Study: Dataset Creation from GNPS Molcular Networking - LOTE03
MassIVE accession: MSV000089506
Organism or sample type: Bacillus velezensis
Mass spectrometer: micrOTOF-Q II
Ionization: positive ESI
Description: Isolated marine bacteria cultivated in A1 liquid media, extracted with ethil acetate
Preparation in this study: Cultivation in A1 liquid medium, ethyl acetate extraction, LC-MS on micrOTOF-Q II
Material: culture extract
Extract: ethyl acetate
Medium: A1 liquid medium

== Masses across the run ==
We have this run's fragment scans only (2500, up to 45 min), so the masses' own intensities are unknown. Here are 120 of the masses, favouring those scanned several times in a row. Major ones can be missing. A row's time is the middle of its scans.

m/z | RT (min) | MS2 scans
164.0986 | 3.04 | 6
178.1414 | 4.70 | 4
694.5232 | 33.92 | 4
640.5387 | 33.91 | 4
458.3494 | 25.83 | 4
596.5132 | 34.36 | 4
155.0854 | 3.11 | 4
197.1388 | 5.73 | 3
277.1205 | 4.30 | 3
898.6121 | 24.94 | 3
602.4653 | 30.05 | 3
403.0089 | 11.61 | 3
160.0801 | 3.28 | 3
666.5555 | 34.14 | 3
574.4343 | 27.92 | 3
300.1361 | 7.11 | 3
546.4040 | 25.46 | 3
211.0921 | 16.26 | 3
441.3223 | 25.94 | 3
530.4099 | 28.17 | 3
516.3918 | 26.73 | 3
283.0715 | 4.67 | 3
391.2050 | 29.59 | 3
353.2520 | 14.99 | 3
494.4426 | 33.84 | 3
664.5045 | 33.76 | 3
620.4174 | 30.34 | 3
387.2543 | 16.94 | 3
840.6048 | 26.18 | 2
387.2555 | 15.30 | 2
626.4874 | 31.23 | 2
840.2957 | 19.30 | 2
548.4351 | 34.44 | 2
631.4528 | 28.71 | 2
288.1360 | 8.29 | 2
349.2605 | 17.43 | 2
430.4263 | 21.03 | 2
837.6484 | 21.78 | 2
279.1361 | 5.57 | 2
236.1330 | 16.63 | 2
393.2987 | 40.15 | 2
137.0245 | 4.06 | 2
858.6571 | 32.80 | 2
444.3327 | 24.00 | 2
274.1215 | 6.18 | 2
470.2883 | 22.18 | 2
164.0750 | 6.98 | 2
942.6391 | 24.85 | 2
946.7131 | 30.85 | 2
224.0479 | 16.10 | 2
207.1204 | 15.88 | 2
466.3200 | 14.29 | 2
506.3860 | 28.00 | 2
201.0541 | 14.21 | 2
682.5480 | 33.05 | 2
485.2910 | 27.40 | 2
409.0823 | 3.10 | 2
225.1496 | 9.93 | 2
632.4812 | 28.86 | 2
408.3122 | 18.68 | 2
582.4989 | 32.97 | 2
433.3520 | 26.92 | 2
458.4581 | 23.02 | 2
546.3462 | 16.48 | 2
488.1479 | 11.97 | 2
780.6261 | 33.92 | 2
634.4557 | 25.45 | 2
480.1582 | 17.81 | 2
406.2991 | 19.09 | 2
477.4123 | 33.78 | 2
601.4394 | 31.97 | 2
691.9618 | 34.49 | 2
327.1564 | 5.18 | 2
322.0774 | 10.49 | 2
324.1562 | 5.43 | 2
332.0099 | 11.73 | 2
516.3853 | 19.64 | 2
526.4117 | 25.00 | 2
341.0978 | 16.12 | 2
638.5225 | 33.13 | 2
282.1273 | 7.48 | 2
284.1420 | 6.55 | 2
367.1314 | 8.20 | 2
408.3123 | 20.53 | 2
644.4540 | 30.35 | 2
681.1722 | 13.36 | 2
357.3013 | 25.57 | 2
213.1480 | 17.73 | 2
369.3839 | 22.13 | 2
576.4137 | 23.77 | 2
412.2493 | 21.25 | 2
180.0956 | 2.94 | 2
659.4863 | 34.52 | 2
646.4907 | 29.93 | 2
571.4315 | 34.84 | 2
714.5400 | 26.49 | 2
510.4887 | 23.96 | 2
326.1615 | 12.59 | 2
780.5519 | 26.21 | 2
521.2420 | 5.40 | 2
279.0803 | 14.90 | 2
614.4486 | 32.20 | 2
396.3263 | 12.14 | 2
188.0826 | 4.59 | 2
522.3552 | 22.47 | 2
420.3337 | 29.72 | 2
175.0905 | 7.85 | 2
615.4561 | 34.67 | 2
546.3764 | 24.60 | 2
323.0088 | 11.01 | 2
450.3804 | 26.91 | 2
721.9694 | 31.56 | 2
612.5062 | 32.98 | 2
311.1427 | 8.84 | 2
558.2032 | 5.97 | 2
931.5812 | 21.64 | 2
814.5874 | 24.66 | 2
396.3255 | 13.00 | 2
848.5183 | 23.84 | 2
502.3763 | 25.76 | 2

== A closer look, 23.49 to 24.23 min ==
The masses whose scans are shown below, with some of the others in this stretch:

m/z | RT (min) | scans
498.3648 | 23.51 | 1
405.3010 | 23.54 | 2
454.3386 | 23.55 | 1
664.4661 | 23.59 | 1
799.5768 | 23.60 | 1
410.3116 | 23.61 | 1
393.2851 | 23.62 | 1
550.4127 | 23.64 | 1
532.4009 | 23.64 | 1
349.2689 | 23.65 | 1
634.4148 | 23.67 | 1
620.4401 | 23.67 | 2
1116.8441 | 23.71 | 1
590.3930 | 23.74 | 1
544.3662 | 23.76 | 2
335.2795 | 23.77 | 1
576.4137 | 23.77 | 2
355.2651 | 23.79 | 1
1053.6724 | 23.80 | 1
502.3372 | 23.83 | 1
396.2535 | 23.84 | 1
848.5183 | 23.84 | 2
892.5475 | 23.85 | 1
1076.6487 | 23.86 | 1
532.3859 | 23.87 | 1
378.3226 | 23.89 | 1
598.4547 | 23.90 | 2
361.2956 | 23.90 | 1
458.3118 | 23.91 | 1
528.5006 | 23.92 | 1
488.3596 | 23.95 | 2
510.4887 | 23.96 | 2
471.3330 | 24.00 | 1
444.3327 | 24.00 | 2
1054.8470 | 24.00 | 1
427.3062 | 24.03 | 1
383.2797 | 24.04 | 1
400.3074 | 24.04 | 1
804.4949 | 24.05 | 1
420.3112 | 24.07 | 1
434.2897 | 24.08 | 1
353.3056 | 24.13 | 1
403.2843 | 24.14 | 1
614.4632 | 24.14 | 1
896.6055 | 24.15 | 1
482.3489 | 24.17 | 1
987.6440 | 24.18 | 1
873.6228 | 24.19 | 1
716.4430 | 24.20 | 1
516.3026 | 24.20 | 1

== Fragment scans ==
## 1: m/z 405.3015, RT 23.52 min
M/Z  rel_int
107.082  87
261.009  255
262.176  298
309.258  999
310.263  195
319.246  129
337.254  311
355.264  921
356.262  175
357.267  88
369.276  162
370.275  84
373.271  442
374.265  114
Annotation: Tentatively methyl (3alpha)-3-hydroxy-12-oxocholan-24-oate, COC(=O)CCC(C)C1CCC2C3CCC4CC(O)CCC4(C)C3CC(=O)C12C or a related isomer (C25H40O4, [M+H]+). Class: Steroids and steroid derivatives.
Annotated peaks: m/z 309.258 C23H33+; m/z 337.254 C24H33O+; m/z 355.264 C24H35O2+
Possible structures for C25H40O4 [M+H]+ (probability): methyl (3alpha)-3-hydroxy-12-oxocholan-24-oate, COC(=O)CCC(C)C1CCC2C3CCC4CC(O)CCC4(C)C3CC(=O)C12C 12%; COC(=O)CCC(C)C1CCC2C3C(=O)CC4CC(O)CCC4(C)C3CCC12C 11%; COC1CCC2(C)C(CCC3C2CC(=O)C2(C)C(C(C)CCC(=O)O)CCC32)C1 7%; COC(=O)CCC(C)C1CCC2C3CCC4CCCCC4(C)C3C(O)C(=O)C12C 5%; COC(=O)CCC(C)C1CCC2C3CCC4CC(O)CCC4(C)C3C(=O)CC12C (in silico) 4%; other 61%

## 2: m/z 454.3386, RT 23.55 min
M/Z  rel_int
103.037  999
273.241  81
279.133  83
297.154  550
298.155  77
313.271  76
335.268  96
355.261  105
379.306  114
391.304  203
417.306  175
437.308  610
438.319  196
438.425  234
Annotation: Mass differences fit NH3 to 437.308, C2H5NO2 to 379.306.

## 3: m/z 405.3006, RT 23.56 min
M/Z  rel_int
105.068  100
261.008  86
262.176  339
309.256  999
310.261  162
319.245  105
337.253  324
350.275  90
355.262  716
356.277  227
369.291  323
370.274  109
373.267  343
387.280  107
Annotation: Tentatively methyl (3alpha)-3-hydroxy-12-oxocholan-24-oate, COC(=O)CCC(C)C1CCC2C3CCC4CC(O)CCC4(C)C3CC(=O)C12C or a related isomer (C25H40O4, [M+H]+). Class: Steroids and steroid derivatives.
Annotated peaks: m/z 309.256 C23H33+; m/z 319.245 C24H31+; m/z 337.253 C24H33O+; m/z 355.262 C24H35O2+
Possible structures for C25H40O4 [M+H]+ (probability): COC(=O)CCC(C)C1CCC2C3C(=O)CC4CC(O)CCC4(C)C3CCC12C 6%; methyl (3alpha)-3-hydroxy-12-oxocholan-24-oate, COC(=O)CCC(C)C1CCC2C3CCC4CC(O)CCC4(C)C3CC(=O)C12C 6%; other 88%

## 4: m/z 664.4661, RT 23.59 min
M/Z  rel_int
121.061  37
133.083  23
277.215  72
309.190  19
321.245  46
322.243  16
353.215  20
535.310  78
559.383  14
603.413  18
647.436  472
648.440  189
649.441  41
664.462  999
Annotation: C34H66NO11+; most likely C34H62O11 as [M+NH4]+. No structure assigned. Class: Benzene and substituted derivatives.
Annotated peaks: m/z 277.215 C18H29O2+; m/z 309.190 C14H29O7+; m/z 321.245 C20H33O3+; m/z 535.310 C26H47O11+ (C8H19N lost); m/z 647.436 C34H63O11+ (NH3 lost); m/z 664.462 C34H66NO11+ (precursor)
Possible structures for C34H62O11 [M+NH4]+ (probability): Oxtoxynol-10, CC(C)(C)CC(C)(C)c1ccc(OCCOCCOCCOCCOCCOCCOCCOCCOCCOCCO)cc1 48%; CCCCCC(C)(C)c1ccc(OCCOCCOCCOCCOCCOCCOCCOCCOCCOCCO)cc1 7%; CCCCCCCCc1ccc(OCCOCCOCCOCCOCCOCCOCCOCCOCCOCCO)cc1 4%; CCCCCCCCc1ccccc1OCCOCCOCCOCCOCCOCCOCCOCCOCCOCCO 4%; other 37%

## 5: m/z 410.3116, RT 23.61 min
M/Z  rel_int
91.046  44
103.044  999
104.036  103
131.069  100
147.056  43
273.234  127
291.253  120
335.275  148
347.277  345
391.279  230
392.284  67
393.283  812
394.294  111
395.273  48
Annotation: Formula candidates: C24H44NO2S+ 0.14. Mass differences fit NH3 to 393.283.

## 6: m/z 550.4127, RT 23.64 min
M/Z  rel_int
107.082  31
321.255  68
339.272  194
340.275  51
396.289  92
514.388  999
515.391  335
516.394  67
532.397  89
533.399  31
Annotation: C32H56NO6+; most likely C32H55NO6 as [M+H]+. No structure assigned. Class: Steroids and steroid derivatives.
Annotated peaks: m/z 514.388 C32H52NO4+ (2 H2O lost); m/z 532.397 C32H54NO5+ (H2O lost)

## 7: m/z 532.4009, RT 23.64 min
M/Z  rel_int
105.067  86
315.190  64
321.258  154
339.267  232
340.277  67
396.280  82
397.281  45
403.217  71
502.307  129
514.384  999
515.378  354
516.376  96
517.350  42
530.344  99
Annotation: Elutes with scan 6, and together they fit one molecule, C32H55NO6, as [M+H]+ there and [M+H-H2O]+ here. That would make the ion C32H54NO5+.

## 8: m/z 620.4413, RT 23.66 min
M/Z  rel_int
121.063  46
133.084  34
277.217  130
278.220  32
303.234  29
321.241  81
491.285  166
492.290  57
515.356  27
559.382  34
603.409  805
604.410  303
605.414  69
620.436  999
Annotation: Best ion formula, uncertain: C32H62NO10+.
Annotated peaks: m/z 277.217 C18H29O2+; m/z 321.241 C20H33O3+; m/z 491.285 C24H43O10+ (C8H19N lost); m/z 559.382 C30H55O9+ (C2H7NO lost); m/z 603.409 C32H59O10+ (NH3 lost); m/z 620.436 C32H62NO10+ (precursor)

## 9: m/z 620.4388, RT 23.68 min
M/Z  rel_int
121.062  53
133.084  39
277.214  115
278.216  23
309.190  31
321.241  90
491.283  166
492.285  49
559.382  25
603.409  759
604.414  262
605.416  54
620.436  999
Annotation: Tentatively Igepal CA, CC(C)(C)CC(C)(C)c1ccc(OCCOCCOCCOCCOCCOCCOCCOCCOCCO)cc1 (C32H58O10, [M+NH4]+).
Annotated peaks: m/z 309.190 C14H29O7+; m/z 321.241 C20H33O3+; m/z 491.283 C24H43O10+ (C8H19N lost); m/z 603.409 C32H59O10+ (NH3 lost); m/z 620.436 C32H62NO10+ (precursor)
Possible structures for C32H58O10 [M+NH4]+ (probability): Igepal CA, CC(C)(C)CC(C)(C)c1ccc(OCCOCCOCCOCCOCCOCCOCCOCCOCCO)cc1 52%; other 48%

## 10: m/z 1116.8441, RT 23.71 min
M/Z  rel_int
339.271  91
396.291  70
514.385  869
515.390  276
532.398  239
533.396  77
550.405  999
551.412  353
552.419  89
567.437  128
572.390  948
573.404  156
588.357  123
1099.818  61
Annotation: Comes out with scan 6, and together they fit one molecule, C32H55NO6, as [M+H]+ there and [2M+NH4]+ here. The ion is then C64H114N3O12+.

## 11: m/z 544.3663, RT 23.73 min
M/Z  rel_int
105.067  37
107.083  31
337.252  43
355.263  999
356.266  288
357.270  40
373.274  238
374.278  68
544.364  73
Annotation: C32H50NO6+; most likely C32H46O6 as [M+NH4]+. No structure assigned.
Annotated peaks: m/z 337.252 C24H33O+; m/z 355.263 C24H35O2+ (C8H15NO4 lost); m/z 373.274 C24H37O3+ (C8H13NO3 lost); m/z 544.364 C32H50NO6+ (precursor)

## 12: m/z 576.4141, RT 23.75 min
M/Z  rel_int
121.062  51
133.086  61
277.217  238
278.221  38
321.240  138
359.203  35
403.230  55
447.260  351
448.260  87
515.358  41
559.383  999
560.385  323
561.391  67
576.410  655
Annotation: Tentatively Anapoe-X-114, CC(C)(C)CC(C)(C)c1ccc(OCCOCCOCCOCCOCCOCCOCCOCCO)cc1 (C30H54O9, [M+NH4]+).
Annotated peaks: m/z 133.086 C6H13O3+; m/z 277.217 C18H29O2+; m/z 447.260 C22H39O9+ (C8H19N lost); m/z 515.358 C28H51O8+ (C2H7NO lost); m/z 559.383 C30H55O9+ (NH3 lost); m/z 576.410 C30H58NO9+ (precursor)
Possible structures for C30H54O9 [M+NH4]+ (probability): Anapoe-X-114, CC(C)(C)CC(C)(C)c1ccc(OCCOCCOCCOCCOCCOCCOCCOCCO)cc1 63%; other 37%

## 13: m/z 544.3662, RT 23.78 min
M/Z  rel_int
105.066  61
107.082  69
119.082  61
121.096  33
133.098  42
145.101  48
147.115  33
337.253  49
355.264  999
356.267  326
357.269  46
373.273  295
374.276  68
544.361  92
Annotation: C32H50NO6+; most likely C32H46O6 as [M+NH4]+. No structure assigned. Class: Steroids and steroid derivatives.
Annotated peaks: m/z 145.101 C11H13+; m/z 337.253 C24H33O+; m/z 355.264 C24H35O2+ (C8H15NO4 lost); m/z 373.273 C24H37O3+ (C8H13NO3 lost); m/z 544.361 C32H50NO6+ (precursor)

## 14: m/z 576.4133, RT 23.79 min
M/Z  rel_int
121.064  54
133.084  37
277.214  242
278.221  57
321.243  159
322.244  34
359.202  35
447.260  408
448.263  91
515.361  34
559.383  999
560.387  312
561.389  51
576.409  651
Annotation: Best ion formula, uncertain: C30H58NO9+. This spectrum alone may not be enough to confirm it.
Annotated peaks: m/z 121.064 C8H9O+; m/z 447.260 C22H39O9+ (C8H19N lost); m/z 559.383 C30H55O9+ (NH3 lost); m/z 576.409 C30H58NO9+ (precursor)
Possible structures for C30H54O9 [M+NH4]+ (probability): Anapoe-X-114, CC(C)(C)CC(C)(C)c1ccc(OCCOCCOCCOCCOCCOCCOCCOCCO)cc1 28%; CCCCCCCCc1ccc(OCCOCCOCCOCCOCCOCCOCCOCCO)cc1 19%; other 53%

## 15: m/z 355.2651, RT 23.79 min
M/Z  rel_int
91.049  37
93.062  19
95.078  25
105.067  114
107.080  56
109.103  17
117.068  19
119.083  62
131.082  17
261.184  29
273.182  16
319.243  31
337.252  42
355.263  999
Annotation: Mass differences fit H2O to 337.252, 2 H2O to 319.243.

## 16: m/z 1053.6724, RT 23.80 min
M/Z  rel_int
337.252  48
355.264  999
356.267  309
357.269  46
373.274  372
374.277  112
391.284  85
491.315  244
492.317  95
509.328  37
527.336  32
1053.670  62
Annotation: Appears at about the same time as scan 11, and the two masses fit one molecule, C32H46O6, as [M+NH4]+ there and [2M+H]+ here. So this ion is probably C64H93O12+.
Annotated peaks: m/z 337.252 C24H33O+; m/z 355.264 C24H35O2+; m/z 373.274 C24H37O3+; m/z 391.284 C24H39O4+; m/z 491.315 C32H43O4+; m/z 1053.670 C64H93O12+ (precursor)

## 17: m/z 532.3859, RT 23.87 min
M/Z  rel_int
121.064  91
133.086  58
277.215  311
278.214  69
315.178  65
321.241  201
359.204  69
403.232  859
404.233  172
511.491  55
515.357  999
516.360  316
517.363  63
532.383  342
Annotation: Tentatively CC(C)(C)CC(C)(C)c1ccc(OCCOCCOCCOCCOCCOCCOCCO)cc1 (C28H50O8, [M+NH4]+).
Annotated peaks: m/z 121.064 C8H9O+; m/z 277.215 C18H29O2+; m/z 403.232 C20H35O8+ (C8H19N lost); m/z 515.357 C28H51O8+ (NH3 lost); m/z 532.383 C28H54NO8+ (precursor)
Possible structures for C28H50O8 [M+NH4]+ (probability): CC(C)(C)CC(C)(C)c1ccc(OCCOCCOCCOCCOCCOCCOCCO)cc1 63%; CCCCCC(C)(C)c1ccc(OCCOCCOCCOCCOCCOCCOCCO)cc1 3%; other 34%

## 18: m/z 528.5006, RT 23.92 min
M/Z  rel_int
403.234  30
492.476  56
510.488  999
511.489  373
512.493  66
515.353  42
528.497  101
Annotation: Best ion formula, uncertain: C32H66NO4+. This spectrum alone may not be enough to confirm it.
Annotated peaks: m/z 492.476 C32H62NO2+ (2 H2O lost); m/z 510.488 C32H64NO3+ (H2O lost); m/z 528.497 C32H66NO4+ (precursor)

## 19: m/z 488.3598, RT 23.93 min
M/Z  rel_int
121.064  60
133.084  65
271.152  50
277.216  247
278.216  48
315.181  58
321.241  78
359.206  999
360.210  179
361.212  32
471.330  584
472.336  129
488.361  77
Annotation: [M+NH4]+ of C26H46O7, probably CC(C)(C)CC(C)(C)c1ccc(OCCOCCOCCOCCOCCOCCO)cc1. Class: Benzene and substituted derivatives.
Annotated peaks: m/z 121.064 C8H9O+; m/z 271.152 C14H23O5+; m/z 315.181 C16H27O6+ (C10H23NO lost); m/z 359.206 C18H31O7+ (*c1ccc(OCCOCCOCCOCCOCCOCCO)cc1); m/z 471.330 C26H47O7+ (NH3 lost); m/z 488.361 C26H50NO7+ (precursor)
Possible structures for C26H46O7 [M+NH4]+ (probability): CC(C)(C)CC(C)(C)c1ccc(OCCOCCOCCOCCOCCOCCO)cc1 74%; other 26%

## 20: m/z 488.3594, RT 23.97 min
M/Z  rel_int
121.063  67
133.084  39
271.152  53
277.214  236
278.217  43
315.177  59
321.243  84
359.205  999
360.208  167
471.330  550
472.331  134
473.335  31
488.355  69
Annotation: [M+NH4]+ of C26H46O7, probably CC(C)(C)CC(C)(C)c1ccc(OCCOCCOCCOCCOCCOCCO)cc1. Class: Benzene and substituted derivatives.
Annotated peaks: m/z 359.205 C18H31O7+ (*c1ccc(OCCOCCOCCOCCOCCOCCO)cc1); m/z 471.330 C26H47O7+ (NH3 lost); m/z 488.355 C26H50NO7+ (precursor)
Possible structures for C26H46O7 [M+NH4]+ (probability): CC(C)(C)CC(C)(C)c1ccc(OCCOCCOCCOCCOCCOCCO)cc1 73%; other 27%

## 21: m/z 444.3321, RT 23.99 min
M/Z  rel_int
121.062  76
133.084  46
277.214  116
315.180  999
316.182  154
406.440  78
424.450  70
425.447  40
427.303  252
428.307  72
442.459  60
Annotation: [M+NH4]+ of C24H42O6, probably CC(C)(C)CC(C)(C)c1ccc(OCCOCCOCCOCCOCCO)cc1.
Annotated peaks: m/z 315.180 C16H27O6+ (*c1ccc(OCCOCCOCCOCCOCCO)cc1); m/z 427.303 C24H43O6+ (NH3 lost)
Possible structures for C24H42O6 [M+NH4]+ (probability): CC(C)(C)CC(C)(C)c1ccc(OCCOCCOCCOCCOCCO)cc1 73%; other 27%

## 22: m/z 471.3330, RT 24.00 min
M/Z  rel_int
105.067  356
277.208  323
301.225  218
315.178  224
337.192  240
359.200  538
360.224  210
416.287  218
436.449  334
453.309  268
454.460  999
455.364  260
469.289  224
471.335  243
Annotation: Comes out with scan 19, and together they fit one molecule, C26H46O7, as [M+NH4]+ there and [M+H]+ here. So this ion is probably C26H47O7+.

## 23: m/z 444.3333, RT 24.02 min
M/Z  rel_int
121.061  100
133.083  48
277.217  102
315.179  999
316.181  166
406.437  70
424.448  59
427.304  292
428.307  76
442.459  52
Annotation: [M+NH4]+ of C24H42O6, probably CC(C)(C)CC(C)(C)c1ccc(OCCOCCOCCOCCOCCO)cc1.
Annotated peaks: m/z 315.179 C16H27O6+ (*c1ccc(OCCOCCOCCOCCOCCO)cc1); m/z 427.304 C24H43O6+ (NH3 lost)
Possible structures for C24H42O6 [M+NH4]+ (probability): CC(C)(C)CC(C)(C)c1ccc(OCCOCCOCCOCCOCCO)cc1 73%; other 27%

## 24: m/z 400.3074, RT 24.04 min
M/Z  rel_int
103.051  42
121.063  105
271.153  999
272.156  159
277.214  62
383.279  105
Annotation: C22H42NO5+; most likely C22H38O5 as [M+NH4]+. No structure assigned. This scan alone may not settle the call.
Annotated peaks: m/z 271.153 C14H23O5+ (C8H19N lost); m/z 383.279 C22H39O5+ (NH3 lost)
Possible structures for C22H38O5 [M+NH4]+ (probability): Triton X-45(n=4), CC(C)(C)CC(C)(C)c1ccc(OCCOCCOCCOCCO)cc1 47%; CCCCCC(C)(C)c1ccc(OCCOCCOCCOCCO)cc1 3%; other 50%

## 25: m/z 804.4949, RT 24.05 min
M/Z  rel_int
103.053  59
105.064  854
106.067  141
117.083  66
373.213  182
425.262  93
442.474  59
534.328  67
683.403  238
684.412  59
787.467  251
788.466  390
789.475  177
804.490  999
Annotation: Mass differences fit NH3 to 787.467.

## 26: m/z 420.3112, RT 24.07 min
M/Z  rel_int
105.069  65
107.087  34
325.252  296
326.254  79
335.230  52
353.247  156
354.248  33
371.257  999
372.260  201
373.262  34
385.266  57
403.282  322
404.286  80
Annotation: Formula candidates: C20H42N3O6+ 0.22. Mass differences fit NH3 to 403.282.

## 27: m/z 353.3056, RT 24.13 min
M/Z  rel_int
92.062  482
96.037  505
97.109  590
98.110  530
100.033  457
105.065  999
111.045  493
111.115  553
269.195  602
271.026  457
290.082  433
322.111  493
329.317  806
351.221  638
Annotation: Fragments with one fitting formula: 111.045 C6H7O2+, 105.065 C3H9N2O2+.

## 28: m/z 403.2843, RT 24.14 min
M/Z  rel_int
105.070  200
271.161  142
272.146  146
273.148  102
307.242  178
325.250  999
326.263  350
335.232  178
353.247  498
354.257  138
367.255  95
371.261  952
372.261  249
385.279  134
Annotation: Best ion formula, uncertain: C25H39O4+.

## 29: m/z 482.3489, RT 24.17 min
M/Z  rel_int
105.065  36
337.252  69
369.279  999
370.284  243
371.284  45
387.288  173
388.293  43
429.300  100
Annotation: Tentatively COC(=O)CCC(C)C1CCC2C3C(O)CC4CC(OC(C)=O)CCC4(C)C3CC(O)C12C or a related isomer (C27H44O6, [M+NH4]+). Class: Steroids and steroid derivatives.
Annotated peaks: m/z 337.252 C24H33O+; m/z 369.279 C25H37O2+; m/z 387.288 C25H39O3+; m/z 429.300 C27H41O4+ (2 H2O + NH3 lost)
Possible structures for C27H44O6 [M+NH4]+ (probability): COC(=O)CCC(C)C1CCC2C3C(O)CC4CC(OC(C)=O)CCC4(C)C3CC(O)C12C 16%; COC(=O)CCC(C)C1CCC2C3C(OC(C)=O)CC4CC(O)CCC4(C)C3CC(O)C12C 11%; other 73%

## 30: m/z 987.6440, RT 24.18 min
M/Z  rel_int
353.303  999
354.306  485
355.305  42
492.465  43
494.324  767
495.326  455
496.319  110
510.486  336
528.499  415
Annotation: Best ion formula, uncertain: C48H97N2O14P2+. Class: Glycerophospholipids.
Annotated peaks: m/z 353.303 C22H41O3+; m/z 510.486 C32H64NO3+

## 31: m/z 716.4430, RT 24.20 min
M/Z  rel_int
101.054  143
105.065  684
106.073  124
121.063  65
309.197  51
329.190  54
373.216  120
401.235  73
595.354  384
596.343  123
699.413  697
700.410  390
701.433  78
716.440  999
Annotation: Formula candidates: C34H62N5O11+ 0.15; C46H58N3O4+ 0.14. Mass differences fit NH3 to 699.413. Fragments with one fitting formula: 105.065 C3H9N2O2+.

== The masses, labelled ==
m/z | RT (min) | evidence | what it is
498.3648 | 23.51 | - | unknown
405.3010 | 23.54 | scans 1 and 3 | tentatively methyl (3alpha)-3-hydroxy-12-oxocholan-24-oate or an isomer, C25H40O4 [M+H]+
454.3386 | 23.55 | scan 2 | unknown
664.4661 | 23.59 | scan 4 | probably C34H62O11 [M+NH4]+, in a PEG-type series, so probably a contaminant
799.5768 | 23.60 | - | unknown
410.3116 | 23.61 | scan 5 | unknown
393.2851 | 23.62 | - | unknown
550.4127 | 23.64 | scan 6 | probably C32H55NO6 [M+H]+
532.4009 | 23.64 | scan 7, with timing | probably [M+H-H2O]+ of the molecule that gives 550.4127 (C32H55NO6)
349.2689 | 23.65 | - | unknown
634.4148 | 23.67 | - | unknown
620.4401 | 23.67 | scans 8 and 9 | tentatively Igepal CA, C32H58O10 [M+NH4]+, usually a lab contaminant
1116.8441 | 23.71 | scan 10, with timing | probably [2M+NH4]+ of the molecule that gives 550.4127 (C32H55NO6)
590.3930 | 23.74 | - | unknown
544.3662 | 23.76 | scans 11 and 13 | probably C32H46O6 [M+NH4]+
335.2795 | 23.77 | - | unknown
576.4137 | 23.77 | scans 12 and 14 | tentatively Anapoe-X-114, C30H54O9 [M+NH4]+, usually a lab contaminant
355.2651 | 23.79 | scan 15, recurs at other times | unknown (perhaps background, or a peak's tail)
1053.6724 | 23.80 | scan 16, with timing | probably [2M+H]+ of the molecule that gives 544.3662 (C32H46O6)
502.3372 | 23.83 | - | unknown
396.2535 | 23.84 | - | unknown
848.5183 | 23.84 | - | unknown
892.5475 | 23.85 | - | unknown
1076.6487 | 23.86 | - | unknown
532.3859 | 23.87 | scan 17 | tentatively CC(C)(C)CC(C)(C)c1ccc(OCCOCCOCCOCCOCCOCCOCCO)cc1, C28H50O8 [M+NH4]+, usually a lab contaminant
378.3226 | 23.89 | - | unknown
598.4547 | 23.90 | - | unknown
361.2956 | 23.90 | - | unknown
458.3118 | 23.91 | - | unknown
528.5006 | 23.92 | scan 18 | tentatively C32H66NO4+
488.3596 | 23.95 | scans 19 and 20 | likely CC(C)(C)CC(C)(C)c1ccc(OCCOCCOCCOCCOCCOCCO)cc1, C26H46O7 [M+NH4]+, usually a lab contaminant
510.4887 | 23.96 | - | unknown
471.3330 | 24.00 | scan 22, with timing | probably [M+H]+ of the molecule that gives 488.3596 (C26H46O7), usually a lab contaminant
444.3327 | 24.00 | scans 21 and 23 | likely CC(C)(C)CC(C)(C)c1ccc(OCCOCCOCCOCCOCCO)cc1, C24H42O6 [M+NH4]+, usually a lab contaminant
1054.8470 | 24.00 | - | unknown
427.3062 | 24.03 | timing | probably [M+H]+ of the molecule that gives 444.3327 (likely CC(C)(C)CC(C)(C)c1ccc(OCCOCCOCCOCCOCCO)cc1), usually a lab contaminant
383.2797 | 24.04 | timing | probably [M+H]+ of the molecule that gives 400.3074 (C22H38O5), in a PEG-type series, so probably a contaminant
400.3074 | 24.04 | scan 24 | probably C22H38O5 [M+NH4]+, in a PEG-type series, so probably a contaminant
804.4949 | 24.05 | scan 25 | unknown
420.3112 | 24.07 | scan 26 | unknown
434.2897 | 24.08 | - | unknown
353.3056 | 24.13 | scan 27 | unknown
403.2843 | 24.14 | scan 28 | tentatively C25H39O4+
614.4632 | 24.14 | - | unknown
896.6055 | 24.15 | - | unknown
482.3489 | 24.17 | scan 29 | tentatively COC(=O)CCC(C)C1CCC2C3C(O)CC4CC(OC(C)=O)CCC4(C)C3CC(O)C12C or an isomer, C27H44O6 [M+NH4]+
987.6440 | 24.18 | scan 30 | tentatively C48H97N2O14P2+
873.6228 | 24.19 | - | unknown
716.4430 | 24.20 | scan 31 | unknown
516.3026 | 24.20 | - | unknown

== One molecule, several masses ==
- At 23.64 min, 3 masses probably come from one molecule, C32H55NO6: 550.4127 [M+H]+, 532.4009 [M+H-H2O]+ and 1116.8441 [2M+NH4]+.
- At 23.76 min, 2 masses probably come from one molecule, C32H46O6: 544.3662 [M+NH4]+ and 1053.6724 [2M+H]+.
- At 23.95 min, 2 masses probably come from one molecule, likely CC(C)(C)CC(C)(C)c1ccc(OCCOCCOCCOCCOCCOCCO)cc1 (C26H46O7), usually a lab contaminant: 488.3596 [M+NH4]+ and 471.3330 [M+H]+.
- At 24.00 min, 2 masses probably come from one molecule, likely CC(C)(C)CC(C)(C)c1ccc(OCCOCCOCCOCCOCCO)cc1 (C24H42O6), usually a lab contaminant: 444.3327 [M+NH4]+ and 427.3062 [M+H]+.
- At 24.04 min, 2 masses probably come from one molecule, C22H38O5, in a PEG-type series, so probably a contaminant: 400.3074 [M+NH4]+ and 383.2797 [M+H]+.